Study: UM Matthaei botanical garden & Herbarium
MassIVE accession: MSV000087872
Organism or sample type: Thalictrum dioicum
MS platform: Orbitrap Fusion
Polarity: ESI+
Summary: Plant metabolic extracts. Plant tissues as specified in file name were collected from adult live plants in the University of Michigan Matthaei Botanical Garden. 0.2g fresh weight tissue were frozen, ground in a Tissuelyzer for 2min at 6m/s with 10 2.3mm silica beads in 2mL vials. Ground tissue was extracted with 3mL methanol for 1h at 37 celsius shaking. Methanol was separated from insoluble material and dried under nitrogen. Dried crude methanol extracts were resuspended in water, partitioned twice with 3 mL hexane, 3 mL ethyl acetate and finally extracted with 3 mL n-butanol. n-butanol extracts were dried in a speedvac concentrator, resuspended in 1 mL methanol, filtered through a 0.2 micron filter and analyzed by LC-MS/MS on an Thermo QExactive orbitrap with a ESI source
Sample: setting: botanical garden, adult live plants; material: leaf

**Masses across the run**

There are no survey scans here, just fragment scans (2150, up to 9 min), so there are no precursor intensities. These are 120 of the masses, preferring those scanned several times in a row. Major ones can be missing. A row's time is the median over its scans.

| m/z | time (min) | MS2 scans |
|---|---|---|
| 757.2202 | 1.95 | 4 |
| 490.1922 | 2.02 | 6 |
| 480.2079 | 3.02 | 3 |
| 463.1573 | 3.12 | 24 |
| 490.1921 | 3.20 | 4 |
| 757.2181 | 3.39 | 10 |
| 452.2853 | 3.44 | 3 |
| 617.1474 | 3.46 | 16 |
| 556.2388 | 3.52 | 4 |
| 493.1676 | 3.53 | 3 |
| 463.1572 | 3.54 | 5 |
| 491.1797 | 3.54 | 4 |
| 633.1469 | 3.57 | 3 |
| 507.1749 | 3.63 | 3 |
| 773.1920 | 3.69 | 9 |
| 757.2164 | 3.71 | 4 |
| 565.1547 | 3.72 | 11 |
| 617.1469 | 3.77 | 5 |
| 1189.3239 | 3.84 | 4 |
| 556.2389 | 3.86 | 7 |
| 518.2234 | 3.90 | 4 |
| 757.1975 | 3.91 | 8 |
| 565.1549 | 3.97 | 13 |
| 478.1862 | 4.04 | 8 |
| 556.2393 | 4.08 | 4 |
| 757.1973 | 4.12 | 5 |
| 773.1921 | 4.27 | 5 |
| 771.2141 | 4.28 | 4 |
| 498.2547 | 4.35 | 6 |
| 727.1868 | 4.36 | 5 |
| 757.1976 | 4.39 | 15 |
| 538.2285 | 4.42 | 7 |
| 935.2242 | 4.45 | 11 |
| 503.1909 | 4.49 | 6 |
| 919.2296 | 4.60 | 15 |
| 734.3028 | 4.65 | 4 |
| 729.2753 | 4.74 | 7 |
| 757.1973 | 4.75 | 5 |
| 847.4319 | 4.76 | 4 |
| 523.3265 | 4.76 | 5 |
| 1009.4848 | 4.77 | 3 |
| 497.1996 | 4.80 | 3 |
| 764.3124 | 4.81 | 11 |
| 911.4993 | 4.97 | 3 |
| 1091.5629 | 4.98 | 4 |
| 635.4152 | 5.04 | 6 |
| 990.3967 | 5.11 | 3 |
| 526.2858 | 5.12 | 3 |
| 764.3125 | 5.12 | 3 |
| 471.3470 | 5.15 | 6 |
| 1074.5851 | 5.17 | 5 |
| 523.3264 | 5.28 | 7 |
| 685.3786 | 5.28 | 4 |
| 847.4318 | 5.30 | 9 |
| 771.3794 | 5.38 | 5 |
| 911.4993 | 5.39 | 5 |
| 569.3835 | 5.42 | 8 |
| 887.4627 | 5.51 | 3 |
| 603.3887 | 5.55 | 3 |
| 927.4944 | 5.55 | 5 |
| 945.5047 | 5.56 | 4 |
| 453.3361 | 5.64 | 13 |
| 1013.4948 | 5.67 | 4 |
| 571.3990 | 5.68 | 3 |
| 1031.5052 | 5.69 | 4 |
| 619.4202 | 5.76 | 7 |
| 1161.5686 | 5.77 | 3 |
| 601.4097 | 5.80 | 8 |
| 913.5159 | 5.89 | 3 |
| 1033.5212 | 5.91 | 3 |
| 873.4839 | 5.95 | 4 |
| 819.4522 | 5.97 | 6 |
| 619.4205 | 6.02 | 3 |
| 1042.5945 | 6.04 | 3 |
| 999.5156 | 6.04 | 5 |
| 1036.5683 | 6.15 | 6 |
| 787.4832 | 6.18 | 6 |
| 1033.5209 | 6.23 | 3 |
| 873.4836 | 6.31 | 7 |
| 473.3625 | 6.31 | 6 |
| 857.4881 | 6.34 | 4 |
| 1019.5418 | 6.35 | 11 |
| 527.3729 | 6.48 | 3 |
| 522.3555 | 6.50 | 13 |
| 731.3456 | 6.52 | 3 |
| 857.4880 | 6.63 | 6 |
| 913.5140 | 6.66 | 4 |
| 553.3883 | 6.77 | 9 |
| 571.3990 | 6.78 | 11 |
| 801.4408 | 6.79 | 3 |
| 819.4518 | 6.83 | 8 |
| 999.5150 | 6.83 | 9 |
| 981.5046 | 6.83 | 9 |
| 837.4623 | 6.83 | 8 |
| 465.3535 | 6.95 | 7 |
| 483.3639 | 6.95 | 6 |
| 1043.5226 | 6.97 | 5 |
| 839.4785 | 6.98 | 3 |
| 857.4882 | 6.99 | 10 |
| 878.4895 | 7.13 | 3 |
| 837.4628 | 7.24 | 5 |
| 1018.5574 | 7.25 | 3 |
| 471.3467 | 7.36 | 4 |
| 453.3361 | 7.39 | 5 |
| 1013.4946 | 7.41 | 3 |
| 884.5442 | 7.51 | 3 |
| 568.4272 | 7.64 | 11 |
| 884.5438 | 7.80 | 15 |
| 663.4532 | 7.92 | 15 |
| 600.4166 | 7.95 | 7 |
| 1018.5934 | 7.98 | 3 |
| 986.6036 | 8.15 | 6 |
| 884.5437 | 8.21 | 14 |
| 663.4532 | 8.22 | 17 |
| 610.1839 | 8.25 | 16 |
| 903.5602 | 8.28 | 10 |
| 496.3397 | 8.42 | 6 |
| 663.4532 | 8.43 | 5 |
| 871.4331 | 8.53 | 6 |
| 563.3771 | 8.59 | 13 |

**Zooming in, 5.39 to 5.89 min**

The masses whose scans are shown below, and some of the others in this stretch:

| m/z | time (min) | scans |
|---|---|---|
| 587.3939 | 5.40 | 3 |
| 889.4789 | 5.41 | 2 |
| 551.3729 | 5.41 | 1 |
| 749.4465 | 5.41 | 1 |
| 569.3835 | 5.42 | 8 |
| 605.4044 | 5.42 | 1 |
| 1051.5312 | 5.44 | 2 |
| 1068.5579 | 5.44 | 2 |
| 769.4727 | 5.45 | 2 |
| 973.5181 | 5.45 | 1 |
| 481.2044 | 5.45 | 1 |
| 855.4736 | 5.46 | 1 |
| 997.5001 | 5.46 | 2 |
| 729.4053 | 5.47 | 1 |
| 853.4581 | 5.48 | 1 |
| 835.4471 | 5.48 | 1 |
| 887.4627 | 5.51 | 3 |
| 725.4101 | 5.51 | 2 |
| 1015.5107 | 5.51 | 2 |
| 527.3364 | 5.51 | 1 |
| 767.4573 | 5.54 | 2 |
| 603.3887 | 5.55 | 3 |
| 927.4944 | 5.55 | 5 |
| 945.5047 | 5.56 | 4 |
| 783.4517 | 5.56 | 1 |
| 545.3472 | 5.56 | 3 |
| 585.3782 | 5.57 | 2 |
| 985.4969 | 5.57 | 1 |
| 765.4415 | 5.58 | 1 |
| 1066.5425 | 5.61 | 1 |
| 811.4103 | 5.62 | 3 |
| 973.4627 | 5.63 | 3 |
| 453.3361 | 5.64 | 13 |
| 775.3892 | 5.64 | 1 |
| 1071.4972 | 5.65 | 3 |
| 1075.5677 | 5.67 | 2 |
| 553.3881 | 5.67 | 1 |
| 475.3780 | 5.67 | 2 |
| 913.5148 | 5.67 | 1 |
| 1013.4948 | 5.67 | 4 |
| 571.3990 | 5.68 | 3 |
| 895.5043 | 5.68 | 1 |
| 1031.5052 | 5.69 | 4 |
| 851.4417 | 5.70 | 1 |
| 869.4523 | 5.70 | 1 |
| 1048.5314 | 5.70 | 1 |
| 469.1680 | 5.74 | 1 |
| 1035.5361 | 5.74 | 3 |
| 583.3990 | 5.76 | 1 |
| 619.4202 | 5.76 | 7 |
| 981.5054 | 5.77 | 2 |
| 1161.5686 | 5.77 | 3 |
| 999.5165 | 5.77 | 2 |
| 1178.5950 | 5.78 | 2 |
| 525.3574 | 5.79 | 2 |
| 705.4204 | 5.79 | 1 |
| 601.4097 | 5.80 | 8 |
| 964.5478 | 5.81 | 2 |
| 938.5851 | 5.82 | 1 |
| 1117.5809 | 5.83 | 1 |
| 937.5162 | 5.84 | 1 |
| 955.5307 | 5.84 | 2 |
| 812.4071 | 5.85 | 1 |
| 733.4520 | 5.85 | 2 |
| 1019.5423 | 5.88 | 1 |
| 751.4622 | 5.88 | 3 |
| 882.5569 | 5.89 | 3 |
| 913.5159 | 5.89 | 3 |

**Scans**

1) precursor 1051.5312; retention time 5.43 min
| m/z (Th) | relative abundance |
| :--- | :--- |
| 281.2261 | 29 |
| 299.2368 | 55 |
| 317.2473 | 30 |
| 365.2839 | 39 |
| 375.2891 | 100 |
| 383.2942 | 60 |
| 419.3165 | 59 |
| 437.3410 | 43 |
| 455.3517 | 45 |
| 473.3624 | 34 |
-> The ion is C50H83O23+. (p = 0.99) Likely class: Steroids and steroid derivatives.

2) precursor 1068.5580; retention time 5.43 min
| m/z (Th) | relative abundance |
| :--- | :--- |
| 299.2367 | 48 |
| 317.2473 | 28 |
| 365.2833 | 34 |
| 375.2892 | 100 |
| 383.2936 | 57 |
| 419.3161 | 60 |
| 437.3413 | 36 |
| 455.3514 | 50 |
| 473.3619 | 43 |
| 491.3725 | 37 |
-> Likely formula C50H82O23 ([M+NH4]+, ion C50H86NO23+). (p = 0.98) Likely class: Steroids and steroid derivatives.

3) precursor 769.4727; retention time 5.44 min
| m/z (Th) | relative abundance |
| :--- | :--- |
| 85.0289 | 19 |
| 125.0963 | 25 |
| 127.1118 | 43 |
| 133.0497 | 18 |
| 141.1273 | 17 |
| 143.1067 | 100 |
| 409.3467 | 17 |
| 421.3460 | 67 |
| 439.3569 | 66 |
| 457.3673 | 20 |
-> Assigned ions: 439.3569 C30H47O2+, 421.3460 C30H45O+, 143.1067 C8H15O2+, 127.1118 C8H15O+. Likely formula C41H68O13 ([M+H]+, ion C41H69O13+). (p = 0.71)

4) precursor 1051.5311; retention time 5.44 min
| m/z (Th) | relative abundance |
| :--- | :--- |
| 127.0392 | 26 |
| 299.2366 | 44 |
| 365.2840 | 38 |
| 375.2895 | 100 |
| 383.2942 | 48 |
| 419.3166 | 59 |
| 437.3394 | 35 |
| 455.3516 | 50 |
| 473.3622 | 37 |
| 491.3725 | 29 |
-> Appears at about the same time as scan 2, and the two masses fit one molecule, C50H82O23, as [M+NH4]+ there and [M+H]+ here. The ion is then C50H83O23+.

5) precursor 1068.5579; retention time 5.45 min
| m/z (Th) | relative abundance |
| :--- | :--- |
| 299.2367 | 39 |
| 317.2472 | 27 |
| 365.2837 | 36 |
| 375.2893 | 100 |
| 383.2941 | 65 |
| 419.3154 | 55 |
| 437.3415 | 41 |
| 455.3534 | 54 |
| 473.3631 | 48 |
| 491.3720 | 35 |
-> Likely formula C50H82O23 ([M+NH4]+, ion C50H86NO23+). (p = 0.98)

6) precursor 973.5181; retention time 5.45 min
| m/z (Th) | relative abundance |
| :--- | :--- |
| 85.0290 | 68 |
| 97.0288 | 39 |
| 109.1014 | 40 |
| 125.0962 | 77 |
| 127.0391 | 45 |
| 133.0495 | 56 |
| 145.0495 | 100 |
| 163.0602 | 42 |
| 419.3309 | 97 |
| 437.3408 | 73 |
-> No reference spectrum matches. No formula scored well. Small ions: 163.0602 C6H11O5+, 125.0962 C8H13O+, 109.1014 C8H13+, 97.0288 C5H5O2+, 85.0290 C4H5O2+.

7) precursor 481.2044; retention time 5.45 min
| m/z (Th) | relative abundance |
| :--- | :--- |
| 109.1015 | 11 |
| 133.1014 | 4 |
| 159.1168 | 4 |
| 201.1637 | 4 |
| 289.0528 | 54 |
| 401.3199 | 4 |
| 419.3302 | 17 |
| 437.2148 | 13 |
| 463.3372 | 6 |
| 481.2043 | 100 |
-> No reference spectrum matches. No formula scored well. Precursor loses CO2 to 437.2148. Small ions: 109.1015 C8H13+.

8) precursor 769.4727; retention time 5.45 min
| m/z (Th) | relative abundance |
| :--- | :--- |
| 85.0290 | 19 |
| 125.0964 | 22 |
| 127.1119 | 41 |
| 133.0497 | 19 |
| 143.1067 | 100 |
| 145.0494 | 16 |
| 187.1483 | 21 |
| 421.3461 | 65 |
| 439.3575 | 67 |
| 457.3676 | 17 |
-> Likely formula C41H68O13 ([M+H]+, ion C41H69O13+). (p = 0.71)

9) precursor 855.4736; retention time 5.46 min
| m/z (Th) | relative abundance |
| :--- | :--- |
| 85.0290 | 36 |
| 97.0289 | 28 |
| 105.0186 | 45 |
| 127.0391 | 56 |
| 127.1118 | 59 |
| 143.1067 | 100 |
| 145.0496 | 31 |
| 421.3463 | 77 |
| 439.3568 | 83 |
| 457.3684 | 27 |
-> Peaks explained: 439.3568 C30H47O2+, 143.1067 C8H15O2+. Likely formula C44H70O16 ([M+H]+, ion C44H71O16+). (p = 0.88)

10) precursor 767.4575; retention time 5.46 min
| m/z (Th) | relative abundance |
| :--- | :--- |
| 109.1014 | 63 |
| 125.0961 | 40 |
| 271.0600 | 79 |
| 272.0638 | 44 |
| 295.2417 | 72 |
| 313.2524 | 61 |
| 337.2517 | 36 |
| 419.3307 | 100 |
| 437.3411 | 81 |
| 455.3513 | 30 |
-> Likely formula C41H66O13 ([M+H]+, ion C41H67O13+). (p = 0.84). Likely class: Prenol lipids.
Possible structures for C41H66O13 [M+H]+ (probability):
13% CC(C)=CC1CC(C)(O)C2C3CCC4C5(C)CCC(OC6OCC(O)C(O)C6OC6OC(CO)C(O)C(O)C6O)C(C)(C)C5CCC4(C)C34COC2(C4)O1 (in silico)
6% Bacopaside IV, CC(C)=CC1CC(C)(O)C2C3CCC4C5(C)CCC(OC6OCC(O)C(OC7OC(CO)C(O)C(O)C7O)C6O)C(C)(C)C5CCC4(C)C34COC2(C4)O1
4% CC(C)=CC1CC(C)(O)C2C3CCC4C5(C)CCC(OC6OC(CO)C(O)C(OC7OC(CO)C(O)C7O)C6O)C(C)(C)C5CCC4(C)C34COC2(C4)O1
3% Bacopaside V, CC(C)=CC1COC23CC4(CO2)C(CCC2C5(C)CCC(OC6OCC(O)C(OC7OC(CO)C(O)C(O)C7O)C6O)C(C)(C)C5CCC24C)C3C1(C)O
74% not listed

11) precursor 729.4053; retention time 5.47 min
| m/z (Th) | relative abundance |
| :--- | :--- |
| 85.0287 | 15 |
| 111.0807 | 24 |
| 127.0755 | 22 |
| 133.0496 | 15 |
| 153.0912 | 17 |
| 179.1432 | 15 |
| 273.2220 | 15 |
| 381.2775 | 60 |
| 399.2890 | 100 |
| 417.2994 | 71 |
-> Peaks explained: 417.2994 C26H41O4+, 399.2890 C26H39O3+. Ion formula probably C37H61O14+. (p = 0.78)

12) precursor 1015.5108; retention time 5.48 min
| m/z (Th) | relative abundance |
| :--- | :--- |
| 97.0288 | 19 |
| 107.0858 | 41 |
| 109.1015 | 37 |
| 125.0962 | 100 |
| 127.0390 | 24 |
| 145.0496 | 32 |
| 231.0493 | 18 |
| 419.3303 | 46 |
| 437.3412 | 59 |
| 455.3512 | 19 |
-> The ion is C50H79O21+. (p = 0.97)

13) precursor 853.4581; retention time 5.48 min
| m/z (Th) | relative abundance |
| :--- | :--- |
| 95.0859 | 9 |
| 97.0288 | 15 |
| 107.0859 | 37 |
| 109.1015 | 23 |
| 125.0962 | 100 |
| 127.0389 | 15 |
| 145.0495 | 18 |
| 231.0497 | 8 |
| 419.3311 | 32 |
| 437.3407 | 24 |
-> Peaks explained: 437.3407 C30H45O2+, 419.3311 C30H43O+, 125.0962 C8H13O+, 109.1015 C8H13+, 107.0859 C8H11+, 97.0288 C5H5O2+. The ion is C44H69O16+. (p = 0.90) Likely class: Prenol lipids.

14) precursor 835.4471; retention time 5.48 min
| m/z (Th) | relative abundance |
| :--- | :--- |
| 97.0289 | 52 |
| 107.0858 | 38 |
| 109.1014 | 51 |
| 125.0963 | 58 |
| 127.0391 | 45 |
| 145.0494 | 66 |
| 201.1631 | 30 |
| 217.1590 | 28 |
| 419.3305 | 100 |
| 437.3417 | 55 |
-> Ion formula probably C44H67O15+. (p = 0.60)

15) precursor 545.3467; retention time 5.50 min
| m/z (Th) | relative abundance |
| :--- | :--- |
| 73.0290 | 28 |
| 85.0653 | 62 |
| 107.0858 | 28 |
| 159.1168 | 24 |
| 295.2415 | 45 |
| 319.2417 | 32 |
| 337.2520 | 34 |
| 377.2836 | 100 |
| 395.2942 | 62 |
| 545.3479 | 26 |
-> The ion is C32H49O7+. (p = 0.98)

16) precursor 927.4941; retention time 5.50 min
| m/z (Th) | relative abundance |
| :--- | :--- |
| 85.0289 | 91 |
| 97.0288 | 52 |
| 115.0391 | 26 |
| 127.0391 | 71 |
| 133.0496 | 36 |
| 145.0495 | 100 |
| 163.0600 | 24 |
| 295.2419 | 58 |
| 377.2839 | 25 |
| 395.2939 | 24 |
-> Fragments: 295.2419 C22H31+, 85.0289 C4H5O2+. The ion is C47H75O18+. (p = 0.96)

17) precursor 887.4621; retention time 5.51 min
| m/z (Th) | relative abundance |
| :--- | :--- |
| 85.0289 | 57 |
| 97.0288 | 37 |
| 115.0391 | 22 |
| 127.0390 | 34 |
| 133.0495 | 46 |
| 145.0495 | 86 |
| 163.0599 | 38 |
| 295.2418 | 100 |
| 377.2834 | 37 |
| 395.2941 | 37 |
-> Fragments: 295.2418 C22H31+, 85.0289 C4H5O2+. The ion is C44H71O18+. (p = 1.00) Likely class: Steroids and steroid derivatives.

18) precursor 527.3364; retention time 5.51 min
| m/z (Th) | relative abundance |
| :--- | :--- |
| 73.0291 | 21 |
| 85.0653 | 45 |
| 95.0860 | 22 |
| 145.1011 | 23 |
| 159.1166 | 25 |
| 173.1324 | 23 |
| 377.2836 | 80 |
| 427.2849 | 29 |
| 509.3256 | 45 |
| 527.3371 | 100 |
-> Fragments: 509.3256 C32H45O5+, 377.2836 C27H37O+, 85.0653 C5H9O+. The ion is C32H47O6+. (p = 0.93)

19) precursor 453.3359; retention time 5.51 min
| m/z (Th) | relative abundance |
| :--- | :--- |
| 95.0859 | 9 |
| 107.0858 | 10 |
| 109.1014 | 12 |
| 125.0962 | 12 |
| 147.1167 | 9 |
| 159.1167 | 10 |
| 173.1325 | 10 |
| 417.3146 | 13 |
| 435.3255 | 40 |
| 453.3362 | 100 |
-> Level 3: related to the [M+H]+ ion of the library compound, CC(=CCCC(CO)C1CCC2(C)C3=C(CCC12C)C1(C)CCC(=O)C(C)(C)C1CC3)C(=O)O, with -H2O (-18.0106 Da). (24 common, 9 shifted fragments) That gives C30H45O3+. The scaffold is a hypothesis.

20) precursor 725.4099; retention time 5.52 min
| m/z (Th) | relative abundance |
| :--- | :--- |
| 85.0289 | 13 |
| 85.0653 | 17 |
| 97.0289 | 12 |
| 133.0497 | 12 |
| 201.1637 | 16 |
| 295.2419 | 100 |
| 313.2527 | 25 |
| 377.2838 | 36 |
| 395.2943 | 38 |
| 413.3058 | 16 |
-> The ion is C38H61O13+. (p = 0.95)

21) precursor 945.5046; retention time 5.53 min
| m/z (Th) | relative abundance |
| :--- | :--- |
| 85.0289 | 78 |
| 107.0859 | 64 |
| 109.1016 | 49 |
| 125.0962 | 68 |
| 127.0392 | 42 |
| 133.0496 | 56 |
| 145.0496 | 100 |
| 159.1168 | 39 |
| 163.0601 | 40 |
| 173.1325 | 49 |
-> Fragments: 107.0859 C8H11+, 85.0289 C4H5O2+. Level 3: C47H76O19 | [M+H]+ | CC(=CCCC(C)C1CC(O)C2(C)C3CCC4C(C)(C)C(OC5OC(COC6OCC(O)C(O)C6O)C(O)C(O)C5O)CCC45CC35CC(O)C12C)C(=O)OC1OC(CO)C(O)C(O)C1O or isomer. (Lipids and lipid-like molecules > Steroids and steroid derivatives)

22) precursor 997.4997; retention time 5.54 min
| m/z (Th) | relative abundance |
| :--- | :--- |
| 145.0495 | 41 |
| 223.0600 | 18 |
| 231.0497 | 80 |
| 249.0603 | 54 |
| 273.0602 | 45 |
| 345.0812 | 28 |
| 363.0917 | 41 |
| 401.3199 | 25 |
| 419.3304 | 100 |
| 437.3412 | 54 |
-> The ion is C50H77O20+. (p = 0.93)

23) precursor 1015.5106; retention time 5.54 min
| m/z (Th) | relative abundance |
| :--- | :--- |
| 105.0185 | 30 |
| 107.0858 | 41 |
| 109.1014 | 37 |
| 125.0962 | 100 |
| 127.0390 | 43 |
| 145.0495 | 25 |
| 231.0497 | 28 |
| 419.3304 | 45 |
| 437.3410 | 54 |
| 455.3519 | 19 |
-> The ion is C50H79O21+. (p = 0.97)

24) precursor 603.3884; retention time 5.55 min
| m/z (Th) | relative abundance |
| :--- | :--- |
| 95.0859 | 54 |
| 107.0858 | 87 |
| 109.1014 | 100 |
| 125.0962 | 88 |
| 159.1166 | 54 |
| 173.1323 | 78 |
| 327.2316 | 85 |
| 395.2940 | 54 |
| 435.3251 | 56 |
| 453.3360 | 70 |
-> The ion is C35H55O8+. (p = 0.99)

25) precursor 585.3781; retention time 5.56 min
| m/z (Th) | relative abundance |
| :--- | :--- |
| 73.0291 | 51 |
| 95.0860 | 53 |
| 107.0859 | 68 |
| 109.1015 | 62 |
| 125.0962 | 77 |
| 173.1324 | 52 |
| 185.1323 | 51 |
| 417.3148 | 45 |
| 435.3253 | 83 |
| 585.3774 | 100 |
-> The ion is C35H53O7+. (p = 1.00)

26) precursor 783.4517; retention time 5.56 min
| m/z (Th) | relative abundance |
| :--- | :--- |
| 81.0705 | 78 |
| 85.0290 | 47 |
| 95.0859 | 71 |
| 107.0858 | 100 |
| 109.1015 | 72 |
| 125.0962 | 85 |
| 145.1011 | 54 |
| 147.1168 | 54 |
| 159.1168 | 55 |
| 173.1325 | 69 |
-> Fragment formulas: 125.0962 C8H13O+, 109.1015 C8H13+, 107.0858 C8H11+, 81.0705 C6H9+. The ion is C41H67O14+. (p = 1.00)

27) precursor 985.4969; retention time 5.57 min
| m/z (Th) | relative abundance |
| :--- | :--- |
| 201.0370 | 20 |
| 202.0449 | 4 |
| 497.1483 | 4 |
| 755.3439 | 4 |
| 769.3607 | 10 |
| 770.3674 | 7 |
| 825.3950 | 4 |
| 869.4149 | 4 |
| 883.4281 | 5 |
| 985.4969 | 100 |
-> Ion formula probably C47H78NaO20+. (p = 0.58)

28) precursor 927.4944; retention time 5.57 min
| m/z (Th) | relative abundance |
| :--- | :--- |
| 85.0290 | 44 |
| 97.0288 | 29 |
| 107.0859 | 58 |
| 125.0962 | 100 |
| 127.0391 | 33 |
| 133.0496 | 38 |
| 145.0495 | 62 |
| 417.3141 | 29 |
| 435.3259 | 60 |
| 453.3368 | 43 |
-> Elutes with scan 21, and together they fit one molecule, C47H76O19, as [M+H]+ there and [M+H-H2O]+ here. That would make the ion C47H75O18+.

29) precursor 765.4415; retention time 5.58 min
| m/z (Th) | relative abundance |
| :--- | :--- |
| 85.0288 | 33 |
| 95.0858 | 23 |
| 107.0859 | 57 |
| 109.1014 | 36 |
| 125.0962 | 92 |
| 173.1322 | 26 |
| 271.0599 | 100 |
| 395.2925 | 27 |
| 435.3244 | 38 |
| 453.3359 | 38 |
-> Assigned product ions: 271.0599 C15H11O5+, 125.0962 C8H13O+. The ion is C41H65O13+. (p = 0.99)

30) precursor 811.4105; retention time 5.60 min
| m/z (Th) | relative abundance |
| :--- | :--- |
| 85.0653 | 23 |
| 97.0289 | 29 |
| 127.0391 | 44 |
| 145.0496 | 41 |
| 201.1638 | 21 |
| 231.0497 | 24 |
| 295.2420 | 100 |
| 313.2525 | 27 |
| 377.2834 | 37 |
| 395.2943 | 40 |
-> Assigned ions: 395.2943 C27H39O2+, 295.2420 C22H31+. Likely formula C41H62O16 ([M+H]+, ion C41H63O16+). (p = 0.77)

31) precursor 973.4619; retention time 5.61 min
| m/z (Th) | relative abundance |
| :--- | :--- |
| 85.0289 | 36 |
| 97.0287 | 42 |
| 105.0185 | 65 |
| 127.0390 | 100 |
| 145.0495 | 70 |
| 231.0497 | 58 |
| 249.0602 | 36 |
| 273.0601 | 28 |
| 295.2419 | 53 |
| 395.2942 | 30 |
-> Assigned ions: 231.0497 C9H11O7+, 105.0185 C3H5O4+. The ion is C47H73O21+. (p = 0.99) Likely class: Steroids and steroid derivatives.

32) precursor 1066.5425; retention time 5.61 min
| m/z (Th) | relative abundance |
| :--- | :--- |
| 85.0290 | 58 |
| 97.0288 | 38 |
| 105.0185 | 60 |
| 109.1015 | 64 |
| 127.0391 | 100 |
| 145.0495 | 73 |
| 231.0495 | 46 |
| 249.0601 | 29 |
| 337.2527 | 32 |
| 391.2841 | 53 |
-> The ion is C50H84NO23+. (p = 0.96)

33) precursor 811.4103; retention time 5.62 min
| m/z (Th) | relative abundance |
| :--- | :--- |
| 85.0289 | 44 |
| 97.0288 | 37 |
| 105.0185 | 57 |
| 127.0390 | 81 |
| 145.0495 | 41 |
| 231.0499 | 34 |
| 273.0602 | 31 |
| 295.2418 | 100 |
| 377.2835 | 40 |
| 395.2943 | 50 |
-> Ion formula probably C41H63O16+. (p = 0.79)

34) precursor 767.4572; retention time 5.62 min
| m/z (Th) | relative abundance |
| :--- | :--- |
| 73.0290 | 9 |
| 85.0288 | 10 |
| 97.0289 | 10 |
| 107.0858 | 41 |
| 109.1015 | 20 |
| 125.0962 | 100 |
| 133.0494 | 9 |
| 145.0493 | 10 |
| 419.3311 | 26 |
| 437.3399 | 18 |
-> Peaks explained: 125.0962 C8H13O+, 107.0858 C8H11+. The ion is C41H67O13+. (p = 1.00)

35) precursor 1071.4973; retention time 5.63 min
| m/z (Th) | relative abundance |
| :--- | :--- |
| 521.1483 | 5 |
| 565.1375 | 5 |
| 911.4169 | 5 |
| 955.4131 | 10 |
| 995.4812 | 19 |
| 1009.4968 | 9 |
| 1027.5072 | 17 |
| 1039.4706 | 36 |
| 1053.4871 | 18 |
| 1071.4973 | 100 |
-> Ion formula probably C50H80NaO23+. (p = 0.84) Likely class: Steroids and steroid derivatives.

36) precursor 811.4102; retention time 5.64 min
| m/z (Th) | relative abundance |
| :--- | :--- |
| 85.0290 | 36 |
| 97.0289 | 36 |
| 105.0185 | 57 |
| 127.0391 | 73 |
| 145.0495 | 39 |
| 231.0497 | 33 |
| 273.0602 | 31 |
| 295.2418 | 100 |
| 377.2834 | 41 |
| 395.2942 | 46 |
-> Likely formula C41H62O16 ([M+H]+, ion C41H63O16+). (p = 0.79)

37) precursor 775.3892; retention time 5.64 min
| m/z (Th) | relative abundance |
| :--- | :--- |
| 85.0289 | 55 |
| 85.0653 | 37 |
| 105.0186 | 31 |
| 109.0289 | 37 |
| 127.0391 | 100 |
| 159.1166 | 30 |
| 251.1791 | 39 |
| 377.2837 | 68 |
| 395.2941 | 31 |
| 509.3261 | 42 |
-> Assigned product ions: 509.3261 C32H45O5+, 377.2837 C27H37O+, 85.0289 C4H5O2+. Ion formula probably C41H59O14+. (p = 0.60)

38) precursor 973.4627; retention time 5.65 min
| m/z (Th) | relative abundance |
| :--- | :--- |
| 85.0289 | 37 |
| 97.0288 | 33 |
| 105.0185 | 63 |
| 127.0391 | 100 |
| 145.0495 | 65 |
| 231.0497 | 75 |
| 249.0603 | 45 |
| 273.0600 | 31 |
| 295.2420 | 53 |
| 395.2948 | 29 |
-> Likely formula C47H72O21 ([M+H]+, ion C47H73O21+). (p = 0.85) Likely class: Steroids and steroid derivatives.

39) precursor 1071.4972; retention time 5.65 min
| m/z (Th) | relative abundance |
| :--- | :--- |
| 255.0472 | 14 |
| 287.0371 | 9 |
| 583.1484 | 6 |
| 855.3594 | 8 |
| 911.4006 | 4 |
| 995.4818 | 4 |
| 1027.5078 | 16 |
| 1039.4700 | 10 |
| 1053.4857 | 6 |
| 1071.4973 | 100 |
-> Fragments: 1053.4857 C50H78NaO22+, 1039.4700 C49H76NaO22+, 1027.5078 C49H80NaO21+, 855.3594 C39H60NaO19+, 287.0371 C9H12NaO9+, 255.0472 C9H12NaO7+. Ion formula probably C50H80NaO23+. (p = 0.65)

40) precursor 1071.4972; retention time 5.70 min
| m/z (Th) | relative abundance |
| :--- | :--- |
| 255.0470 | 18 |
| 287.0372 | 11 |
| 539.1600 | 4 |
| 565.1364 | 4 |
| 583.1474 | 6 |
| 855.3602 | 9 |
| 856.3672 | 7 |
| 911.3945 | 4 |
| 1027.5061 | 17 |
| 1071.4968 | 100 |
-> Peaks explained: 1027.5061 C49H80NaO21+, 855.3602 C39H60NaO19+, 287.0372 C9H12NaO9+, 255.0470 C9H12NaO7+. Ion formula probably C50H80NaO23+. (p = 0.65)

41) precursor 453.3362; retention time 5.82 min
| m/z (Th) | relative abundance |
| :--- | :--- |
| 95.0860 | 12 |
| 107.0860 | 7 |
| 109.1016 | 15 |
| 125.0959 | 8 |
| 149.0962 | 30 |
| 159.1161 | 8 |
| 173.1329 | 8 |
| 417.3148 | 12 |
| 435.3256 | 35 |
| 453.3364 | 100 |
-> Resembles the [M+H]+ spectrum of a known compound (CC(=CCCC(CO)C1CCC2(C)C3=C(CCC12C)C1(C)CCC(=O)C(C)(C)C1CC3)C(=O)O, m/z 471.3469); the precursor differs by -H2O. 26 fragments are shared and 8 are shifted. Ion formula C30H45O3+. The scaffold is a hypothesis.

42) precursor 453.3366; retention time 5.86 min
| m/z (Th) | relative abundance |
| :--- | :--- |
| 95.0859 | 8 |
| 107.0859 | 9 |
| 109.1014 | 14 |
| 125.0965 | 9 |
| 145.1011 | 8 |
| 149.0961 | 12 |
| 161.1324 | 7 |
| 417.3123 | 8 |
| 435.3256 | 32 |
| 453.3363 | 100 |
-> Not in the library, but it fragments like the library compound (CC(=CCCC(CO)C1CCC2(C)C3=C(CCC12C)C1(C)CCC(=O)C(C)(C)C1CC3)C(=O)O) offset by -18.0106 = -H2O. 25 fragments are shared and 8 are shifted. That gives C30H45O3+. Treat the relationship as a lead only.

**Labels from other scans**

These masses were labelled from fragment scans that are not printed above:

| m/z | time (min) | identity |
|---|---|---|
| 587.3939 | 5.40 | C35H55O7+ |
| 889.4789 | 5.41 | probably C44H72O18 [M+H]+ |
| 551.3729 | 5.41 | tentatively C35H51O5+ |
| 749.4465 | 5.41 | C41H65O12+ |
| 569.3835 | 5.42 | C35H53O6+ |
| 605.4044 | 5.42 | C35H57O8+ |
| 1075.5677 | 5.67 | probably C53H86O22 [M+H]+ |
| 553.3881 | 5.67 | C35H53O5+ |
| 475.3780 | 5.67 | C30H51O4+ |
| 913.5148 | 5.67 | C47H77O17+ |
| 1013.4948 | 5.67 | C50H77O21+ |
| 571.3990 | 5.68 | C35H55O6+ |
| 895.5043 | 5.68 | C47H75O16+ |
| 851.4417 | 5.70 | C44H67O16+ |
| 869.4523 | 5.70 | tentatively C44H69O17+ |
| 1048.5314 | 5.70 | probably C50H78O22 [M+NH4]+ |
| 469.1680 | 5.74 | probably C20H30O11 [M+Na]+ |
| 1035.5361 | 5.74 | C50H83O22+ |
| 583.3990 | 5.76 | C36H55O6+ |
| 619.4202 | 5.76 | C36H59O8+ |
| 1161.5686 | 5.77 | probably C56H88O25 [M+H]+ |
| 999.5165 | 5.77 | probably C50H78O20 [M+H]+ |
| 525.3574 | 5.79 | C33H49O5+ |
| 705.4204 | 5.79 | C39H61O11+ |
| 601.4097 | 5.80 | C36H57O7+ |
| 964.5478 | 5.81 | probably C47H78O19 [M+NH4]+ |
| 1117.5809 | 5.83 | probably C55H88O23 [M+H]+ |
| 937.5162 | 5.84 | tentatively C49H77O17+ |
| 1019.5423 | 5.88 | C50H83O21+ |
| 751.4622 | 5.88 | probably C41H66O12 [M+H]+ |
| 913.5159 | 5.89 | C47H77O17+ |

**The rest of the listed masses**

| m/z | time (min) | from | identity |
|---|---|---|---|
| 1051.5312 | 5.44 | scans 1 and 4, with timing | probably [M+H]+ of the molecule that gives 1068.5579 (C50H82O23) |
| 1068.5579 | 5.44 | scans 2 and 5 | probably C50H82O23 [M+NH4]+ |
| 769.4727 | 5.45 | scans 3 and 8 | probably C41H68O13 [M+H]+ |
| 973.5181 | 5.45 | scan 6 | no label |
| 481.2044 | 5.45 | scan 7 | no label |
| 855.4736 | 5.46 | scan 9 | probably C44H70O16 [M+H]+ |
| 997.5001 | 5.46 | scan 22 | C50H77O20+ |
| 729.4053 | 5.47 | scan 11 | tentatively C37H61O14+ |
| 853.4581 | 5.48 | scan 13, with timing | probably [M+H-2H2O]+ of the molecule that gives 889.4789 (C44H72O18) |
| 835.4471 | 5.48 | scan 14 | tentatively C44H67O15+ |
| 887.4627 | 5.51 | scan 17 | C44H71O18+ |
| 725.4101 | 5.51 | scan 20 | C38H61O13+ |
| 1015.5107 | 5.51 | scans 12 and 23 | C50H79O21+ |
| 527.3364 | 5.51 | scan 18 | C32H47O6+ |
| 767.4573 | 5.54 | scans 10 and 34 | probably C41H66O13 [M+H]+ |
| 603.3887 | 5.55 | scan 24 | C35H55O8+ |
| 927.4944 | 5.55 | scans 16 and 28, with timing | probably [M+H-H2O]+ of the molecule that gives 945.5047 (C47H76O19) |
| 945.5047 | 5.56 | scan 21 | tentatively CC(=CCCC(C)C1CC(O)C2(C)C3CCC4C(C)(C)C(OC5OC(COC6OCC(O)C(O)C6O)C(O)C(O)C5O)CCC45CC35CC(O)C12C)C(=O)OC1OC(CO)C(O)C(O)C1O or an isomer, C47H76O19 [M+H]+ |
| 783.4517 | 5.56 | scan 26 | C41H67O14+ |
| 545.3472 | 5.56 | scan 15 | C32H49O7+ |
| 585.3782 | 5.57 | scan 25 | C35H53O7+ |
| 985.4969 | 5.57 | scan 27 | tentatively C47H78NaO20+ |
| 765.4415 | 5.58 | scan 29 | C41H65O13+ |
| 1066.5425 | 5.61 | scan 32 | C50H84NO23+ |
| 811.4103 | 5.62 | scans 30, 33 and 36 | probably C41H62O16 [M+H]+ |
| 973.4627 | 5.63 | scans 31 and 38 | probably C47H72O21 [M+H]+ |
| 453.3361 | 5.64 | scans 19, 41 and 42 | C30H45O3+ |
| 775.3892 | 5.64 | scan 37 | tentatively C41H59O14+ |
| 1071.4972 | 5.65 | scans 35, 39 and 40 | tentatively C50H80NaO23+ |
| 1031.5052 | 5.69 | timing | probably [M+H]+ of the molecule that gives 1048.5314 (C50H78O22) |
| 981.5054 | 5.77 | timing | probably [M+H-H2O]+ of the molecule that gives 999.5165 (C50H78O20) |
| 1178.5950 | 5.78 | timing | probably [M+NH4]+ of the molecule that gives 1161.5686 (C56H88O25) |
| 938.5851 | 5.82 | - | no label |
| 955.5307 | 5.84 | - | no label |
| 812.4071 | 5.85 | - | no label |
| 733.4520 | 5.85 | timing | probably [M+H-H2O]+ of the molecule that gives 751.4622 (C41H66O12) |
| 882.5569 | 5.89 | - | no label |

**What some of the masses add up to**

- At 5.41 min, 2 masses probably come from one molecule, C44H72O18: 889.4789 [M+H]+ and 853.4581 [M+H-2H2O]+.
- At 5.44 min, 2 masses probably come from one molecule, C50H82O23: 1068.5579 [M+NH4]+ and 1051.5312 [M+H]+.
- At 5.56 min, 2 masses probably come from one molecule, tentatively CC(=CCCC(C)C1CC(O)C2(C)C3CCC4C(C)(C)C(OC5OC(COC6OCC(O)C(O)C6O)C(O)C(O)C5O)CCC45CC35CC(O)C12C)C(=O)OC1OC(CO)C(O)C(O)C1O or an isomer (C47H76O19): 945.5047 [M+H]+ and 927.4944 [M+H-H2O]+.
- At 5.70 min, 2 masses probably come from one molecule, C50H78O22: 1048.5314 [M+NH4]+ and 1031.5052 [M+H]+.
- At 5.77 min, 2 masses probably come from one molecule, C56H88O25: 1161.5686 [M+H]+ and 1178.5950 [M+NH4]+.
- At 5.77 min, 2 masses probably come from one molecule, C50H78O20: 999.5165 [M+H]+ and 981.5054 [M+H-H2O]+.
- At 5.88 min, 2 masses probably come from one molecule, C41H66O12: 751.4622 [M+H]+ and 733.4520 [M+H-H2O]+.